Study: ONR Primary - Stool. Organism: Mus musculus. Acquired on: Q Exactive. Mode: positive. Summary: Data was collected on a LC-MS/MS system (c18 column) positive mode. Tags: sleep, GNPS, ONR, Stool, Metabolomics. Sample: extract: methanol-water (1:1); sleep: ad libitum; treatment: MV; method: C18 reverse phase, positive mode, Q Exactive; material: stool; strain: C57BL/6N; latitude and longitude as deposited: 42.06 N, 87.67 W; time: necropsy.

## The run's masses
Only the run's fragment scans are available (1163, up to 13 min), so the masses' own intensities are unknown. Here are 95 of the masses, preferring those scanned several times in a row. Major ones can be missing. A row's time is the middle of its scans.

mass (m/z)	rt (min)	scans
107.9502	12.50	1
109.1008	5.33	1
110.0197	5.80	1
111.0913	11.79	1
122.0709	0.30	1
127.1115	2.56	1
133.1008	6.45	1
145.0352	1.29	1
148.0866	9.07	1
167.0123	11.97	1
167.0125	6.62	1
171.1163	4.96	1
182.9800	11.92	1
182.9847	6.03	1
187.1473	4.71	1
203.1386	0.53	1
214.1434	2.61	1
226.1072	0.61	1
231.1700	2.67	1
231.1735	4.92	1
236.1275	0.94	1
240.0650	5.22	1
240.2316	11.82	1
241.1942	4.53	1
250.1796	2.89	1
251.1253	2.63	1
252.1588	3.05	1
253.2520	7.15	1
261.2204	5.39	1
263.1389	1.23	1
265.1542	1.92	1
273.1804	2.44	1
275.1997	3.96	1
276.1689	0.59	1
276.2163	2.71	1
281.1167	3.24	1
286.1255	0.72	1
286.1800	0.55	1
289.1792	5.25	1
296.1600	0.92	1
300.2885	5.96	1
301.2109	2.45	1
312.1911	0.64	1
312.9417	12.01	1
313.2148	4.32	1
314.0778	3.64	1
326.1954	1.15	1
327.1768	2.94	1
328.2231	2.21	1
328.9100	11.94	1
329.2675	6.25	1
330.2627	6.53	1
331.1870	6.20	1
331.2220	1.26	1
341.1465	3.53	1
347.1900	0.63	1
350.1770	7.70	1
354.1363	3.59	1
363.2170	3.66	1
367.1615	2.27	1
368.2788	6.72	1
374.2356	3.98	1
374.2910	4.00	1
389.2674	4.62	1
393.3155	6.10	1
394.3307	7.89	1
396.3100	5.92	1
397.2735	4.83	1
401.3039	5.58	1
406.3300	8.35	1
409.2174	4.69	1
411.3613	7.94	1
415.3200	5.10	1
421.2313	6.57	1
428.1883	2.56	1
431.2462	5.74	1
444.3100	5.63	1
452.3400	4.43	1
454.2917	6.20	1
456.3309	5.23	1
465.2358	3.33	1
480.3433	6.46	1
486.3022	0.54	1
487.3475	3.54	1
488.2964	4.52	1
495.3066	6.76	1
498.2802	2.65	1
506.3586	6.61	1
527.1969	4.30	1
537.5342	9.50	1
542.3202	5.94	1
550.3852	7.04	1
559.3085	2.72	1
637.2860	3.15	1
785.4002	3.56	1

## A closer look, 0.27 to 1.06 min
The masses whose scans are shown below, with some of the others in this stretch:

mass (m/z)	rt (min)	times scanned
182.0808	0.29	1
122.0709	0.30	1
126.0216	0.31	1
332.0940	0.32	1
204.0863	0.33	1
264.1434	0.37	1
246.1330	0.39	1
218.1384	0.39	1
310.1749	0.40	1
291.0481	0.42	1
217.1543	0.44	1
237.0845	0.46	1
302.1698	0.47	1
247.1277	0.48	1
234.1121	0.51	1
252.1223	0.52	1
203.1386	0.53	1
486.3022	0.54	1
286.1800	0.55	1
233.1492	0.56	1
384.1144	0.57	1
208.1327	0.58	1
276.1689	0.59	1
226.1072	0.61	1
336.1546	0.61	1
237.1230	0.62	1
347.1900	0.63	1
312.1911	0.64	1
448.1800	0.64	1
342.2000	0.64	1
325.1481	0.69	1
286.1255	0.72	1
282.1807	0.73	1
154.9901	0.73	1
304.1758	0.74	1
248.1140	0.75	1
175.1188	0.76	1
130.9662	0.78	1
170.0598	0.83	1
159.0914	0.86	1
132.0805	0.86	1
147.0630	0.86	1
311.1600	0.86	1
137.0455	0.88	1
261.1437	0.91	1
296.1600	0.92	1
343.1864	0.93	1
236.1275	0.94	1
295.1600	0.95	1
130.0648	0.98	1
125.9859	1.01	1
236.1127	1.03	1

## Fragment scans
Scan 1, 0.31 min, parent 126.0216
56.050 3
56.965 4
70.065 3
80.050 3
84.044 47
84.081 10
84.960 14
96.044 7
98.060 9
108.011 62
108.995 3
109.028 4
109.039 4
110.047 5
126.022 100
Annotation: [M+H]+ of C2H7NO3S: Taurine, NCCS(=O)(=O)O.

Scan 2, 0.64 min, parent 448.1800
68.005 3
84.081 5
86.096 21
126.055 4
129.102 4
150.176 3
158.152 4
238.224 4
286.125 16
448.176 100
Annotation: Fragments with one fitting formula: 129.102 C6H13N2O+, 126.055 C6H8NO2+, 86.096 C5H12N+, 84.081 C5H10N+. Often a marker: 86.096 (leucine or isoleucine immonium), 84.081 (lysine or pipecolate immonium); isomers are possible. Formula: undetermined. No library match.

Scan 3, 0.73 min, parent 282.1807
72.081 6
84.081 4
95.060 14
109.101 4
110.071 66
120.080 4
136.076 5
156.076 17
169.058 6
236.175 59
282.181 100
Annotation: [M+H]+ of C14H23N3O3; probably 3-(1H-imidazol-5-yl)-2-(octanoylamino)propanoic acid, CCCCCCCC(=O)NC(Cc1cnc[nH]1)C(=O)O or a near isomer.
Candidates for C14H23N3O3 [M+H]+, with the chance of each: 3-(1H-imidazol-5-yl)-2-(octanoylamino)propanoic acid, CCCCCCCC(=O)NC(Cc1cnc[nH]1)C(=O)O 0.22; something else 0.78
Assigned peaks: m/z 282.181 precursor; m/z 236.175 C13H22N3O+; m/z 156.076 C6H10N3O2+; m/z 136.076 C8H10NO+; m/z 120.080 C8H10N+; m/z 110.071 C5H8N3+; m/z 109.101 C8H13+; m/z 95.060 C5H7N2+; m/z 84.081 C5H10N+; m/z 72.081 C4H10N+

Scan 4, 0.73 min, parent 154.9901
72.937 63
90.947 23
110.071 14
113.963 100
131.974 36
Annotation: Reads as inorganic or metal-containing ion.

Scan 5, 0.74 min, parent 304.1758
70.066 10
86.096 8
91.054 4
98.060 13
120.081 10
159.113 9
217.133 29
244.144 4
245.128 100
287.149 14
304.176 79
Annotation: [M+H]+ of C15H21N5O2; probably N=C(N)NCCCC1NC(=O)C(Cc2ccccc2)NC1=O or a near isomer.
Assigned peaks: m/z 304.176 precursor; m/z 287.149 C15H19N4O2+; m/z 245.128 C14H17N2O2+; m/z 244.144 C14H18N3O+; m/z 217.133 C13H17N2O+; m/z 159.113 C7H15N2O2+; m/z 120.081 C8H10N+; m/z 98.060 C5H8NO+; m/z 91.054 C7H7+; m/z 86.096 C5H12N+; m/z 70.066 C4H8N+

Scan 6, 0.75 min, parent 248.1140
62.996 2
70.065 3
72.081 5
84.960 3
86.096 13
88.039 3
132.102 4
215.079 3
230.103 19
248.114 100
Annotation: C11H14N5O2+; most likely C11H13N5O2 as [M+H]+. No structure assigned. A better scan would help confirm this.
Candidates for C11H15N5O3 [M+H-H2O]+, with the chance of each: Galidesivir, N=c1[nH]cnc2c(C3NC(CO)C(O)C3O)c[nH]c12 0.10; something else 0.90
Assigned peaks: m/z 248.114 precursor; m/z 230.103 C11H12N5O+; m/z 215.079 C10H9N5O+•; m/z 88.039 C3H6NO2+; m/z 72.081 C4H10N+; m/z 70.065 C4H8N+

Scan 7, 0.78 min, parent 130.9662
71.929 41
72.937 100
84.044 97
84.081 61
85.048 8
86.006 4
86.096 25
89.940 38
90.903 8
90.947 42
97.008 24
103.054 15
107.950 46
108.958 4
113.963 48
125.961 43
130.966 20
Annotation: Reads as inorganic or metal-containing ion.

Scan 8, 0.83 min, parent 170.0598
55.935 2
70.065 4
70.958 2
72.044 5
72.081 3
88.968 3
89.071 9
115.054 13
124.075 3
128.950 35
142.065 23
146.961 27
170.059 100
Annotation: Tentatively Indoleacrylic acid, O=C(O)C=Cc1c[nH]c2ccccc12 (C11H9NO2, [M+H-H2O]+).

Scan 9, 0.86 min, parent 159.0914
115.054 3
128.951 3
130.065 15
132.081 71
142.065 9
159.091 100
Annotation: C10H11N2+; most likely C10H10N2 as [M+H]+. No structure assigned.
Candidates for C10H10N2 [M+H]+, with the chance of each: 1,2,3,4-tetrahydropyrrolo[2,3-b]indole, c1ccc2c3c([nH]c2c1)NCC3 0.15; something else 0.85
Assigned peaks: m/z 159.091 precursor; m/z 142.065 C10H8N+; m/z 132.081 C9H10N+; m/z 130.065 C9H8N+; m/z 115.054 C9H7+

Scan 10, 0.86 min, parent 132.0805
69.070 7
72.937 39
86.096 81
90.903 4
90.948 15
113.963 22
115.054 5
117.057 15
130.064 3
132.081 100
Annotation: Tentative composition C9H10N+. Much of the strong signal is not assigned to this ion.

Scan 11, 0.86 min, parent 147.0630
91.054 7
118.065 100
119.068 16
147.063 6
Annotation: Formula: undetermined. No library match.

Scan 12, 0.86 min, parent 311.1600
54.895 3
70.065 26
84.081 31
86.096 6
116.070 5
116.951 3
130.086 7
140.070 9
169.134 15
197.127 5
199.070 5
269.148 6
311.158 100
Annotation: Tentative composition C15H23N2O5+.
Assigned peaks: m/z 311.158 precursor; m/z 269.148 C13H21N2O4+; m/z 199.070 C8H11N2O4+; m/z 197.127 C10H17N2O2+; m/z 169.134 C9H17N2O+; m/z 140.070 C7H10NO2+; m/z 130.086 C6H12NO2+; m/z 116.070 C5H10NO2+; m/z 86.096 C5H12N+; m/z 84.081 C5H10N+; m/z 70.065 C4H8N+

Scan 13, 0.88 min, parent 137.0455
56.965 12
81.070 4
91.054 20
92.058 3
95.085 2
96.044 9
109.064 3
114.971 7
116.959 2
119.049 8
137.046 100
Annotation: C5H5N4O+; most likely C5H4N4O as [M+H]+. No structure assigned.

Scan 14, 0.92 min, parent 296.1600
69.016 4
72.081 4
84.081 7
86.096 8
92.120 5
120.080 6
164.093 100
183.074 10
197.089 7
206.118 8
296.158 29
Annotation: Tentative composition C14H22N3O4+. This ion alone may not settle the call.

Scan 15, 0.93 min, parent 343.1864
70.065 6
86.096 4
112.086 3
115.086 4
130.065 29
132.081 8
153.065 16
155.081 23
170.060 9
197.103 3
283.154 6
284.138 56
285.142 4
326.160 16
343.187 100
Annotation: [M+H]+ of C17H22N6O2; a weak lead is NC(N)=NCCCC1NC(=O)C(Cc2c[nH]c3ccccc23)NC1=O or something close to it.
Assigned peaks: m/z 343.187 precursor; m/z 326.160 C17H20N5O2+; m/z 284.138 C16H18N3O2+; m/z 283.154 C16H19N4O+; m/z 197.103 C8H13N4O2+; m/z 170.060 C11H8NO+; m/z 155.081 C7H11N2O2+; m/z 153.065 C7H9N2O2+; m/z 132.081 C9H10N+; m/z 130.065 C9H8N+; m/z 115.086 C5H11N2O+; m/z 112.086 C5H10N3+; m/z 86.096 C5H12N+; m/z 70.065 C4H8N+

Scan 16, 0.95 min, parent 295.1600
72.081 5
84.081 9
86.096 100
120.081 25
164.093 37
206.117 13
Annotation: Fragments with one fitting formula: 120.081 C8H10N+, 86.096 C5H12N+, 84.081 C5H10N+, 72.081 C4H10N+. Often a marker: 120.081 (phenylalanine immonium), 86.096 (leucine or isoleucine immonium); isomers are possible. Formula: undetermined. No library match.

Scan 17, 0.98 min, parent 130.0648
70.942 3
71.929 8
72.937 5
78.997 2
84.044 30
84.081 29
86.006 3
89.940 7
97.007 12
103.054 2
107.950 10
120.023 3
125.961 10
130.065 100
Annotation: Ion formula C9H8N+; adduct and structure open. May be an in-source fragment.

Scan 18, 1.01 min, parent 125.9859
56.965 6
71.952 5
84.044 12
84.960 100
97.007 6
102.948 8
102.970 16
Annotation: Likely calcium adduct ion: CaC3H4NO2+.

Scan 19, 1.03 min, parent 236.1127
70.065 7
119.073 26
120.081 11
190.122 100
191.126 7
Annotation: Fragments with one fitting formula: 70.065 C4H8N+. Formula: undetermined. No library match.

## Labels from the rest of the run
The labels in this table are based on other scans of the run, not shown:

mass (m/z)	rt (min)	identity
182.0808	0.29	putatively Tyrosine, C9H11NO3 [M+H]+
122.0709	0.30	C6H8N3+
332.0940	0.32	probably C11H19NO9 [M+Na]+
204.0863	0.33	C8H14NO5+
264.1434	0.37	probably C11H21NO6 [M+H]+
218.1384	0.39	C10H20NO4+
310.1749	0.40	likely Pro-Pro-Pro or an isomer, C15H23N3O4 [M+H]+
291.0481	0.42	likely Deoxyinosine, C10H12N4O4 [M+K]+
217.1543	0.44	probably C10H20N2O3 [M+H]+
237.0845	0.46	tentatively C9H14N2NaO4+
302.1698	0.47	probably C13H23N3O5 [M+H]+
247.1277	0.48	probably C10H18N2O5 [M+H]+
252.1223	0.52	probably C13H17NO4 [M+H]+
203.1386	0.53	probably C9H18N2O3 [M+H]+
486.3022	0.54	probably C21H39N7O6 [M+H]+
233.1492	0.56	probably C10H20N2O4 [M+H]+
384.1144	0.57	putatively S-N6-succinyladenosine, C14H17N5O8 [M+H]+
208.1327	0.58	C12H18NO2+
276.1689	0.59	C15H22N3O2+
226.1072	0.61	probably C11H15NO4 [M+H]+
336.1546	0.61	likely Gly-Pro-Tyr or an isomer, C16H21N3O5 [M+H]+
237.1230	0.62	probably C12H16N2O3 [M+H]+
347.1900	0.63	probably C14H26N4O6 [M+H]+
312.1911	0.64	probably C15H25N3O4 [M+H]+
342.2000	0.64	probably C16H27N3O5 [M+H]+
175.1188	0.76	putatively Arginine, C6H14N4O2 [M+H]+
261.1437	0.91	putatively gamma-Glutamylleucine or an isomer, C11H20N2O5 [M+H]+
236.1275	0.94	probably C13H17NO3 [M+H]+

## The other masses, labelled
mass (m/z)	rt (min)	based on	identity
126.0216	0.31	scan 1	likely Taurine, C2H7NO3S [M+H]+
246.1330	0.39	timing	probably [M+H-H2O]+ of the molecule that gives 264.1434 (C11H21NO6)
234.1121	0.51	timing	probably [M+H-H2O]+ of the molecule that gives 252.1223 (C13H17NO4)
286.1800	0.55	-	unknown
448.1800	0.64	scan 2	unknown
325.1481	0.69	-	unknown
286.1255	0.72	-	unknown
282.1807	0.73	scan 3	likely 3-(1H-imidazol-5-yl)-2-(octanoylamino)propanoic acid or an isomer, C14H23N3O3 [M+H]+
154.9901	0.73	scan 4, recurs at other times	probably an inorganic or metal-containing ion (perhaps background, or a peak's tail)
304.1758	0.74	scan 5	likely N=C(N)NCCCC1NC(=O)C(Cc2ccccc2)NC1=O or an isomer, C15H21N5O2 [M+H]+
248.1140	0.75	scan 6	probably C11H13N5O2 [M+H]+
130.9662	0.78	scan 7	probably an inorganic or metal-containing ion
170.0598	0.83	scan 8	tentatively Indoleacrylic acid, C11H9NO2 [M+H-H2O]+
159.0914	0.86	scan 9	probably C10H10N2 [M+H]+
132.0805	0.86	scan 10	tentatively C9H10N+ (the spectrum may be mixed)
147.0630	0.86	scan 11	unknown
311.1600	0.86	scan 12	tentatively C15H23N2O5+
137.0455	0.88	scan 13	probably C5H4N4O [M+H]+
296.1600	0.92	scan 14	tentatively C14H22N3O4+
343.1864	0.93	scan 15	tentatively NC(N)=NCCCC1NC(=O)C(Cc2c[nH]c3ccccc23)NC1=O or an isomer, C17H22N6O2 [M+H]+
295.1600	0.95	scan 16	unknown
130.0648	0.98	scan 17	probably C9H8N+
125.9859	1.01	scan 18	probably a calcium adduct ion
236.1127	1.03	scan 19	unknown

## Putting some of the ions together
- At 0.37 min, 2 masses probably come from one molecule, C11H21NO6: 264.1434 [M+H]+ and 246.1330 [M+H-H2O]+.
- At 0.52 min, 2 masses probably come from one molecule, C13H17NO4: 252.1223 [M+H]+ and 234.1121 [M+H-H2O]+.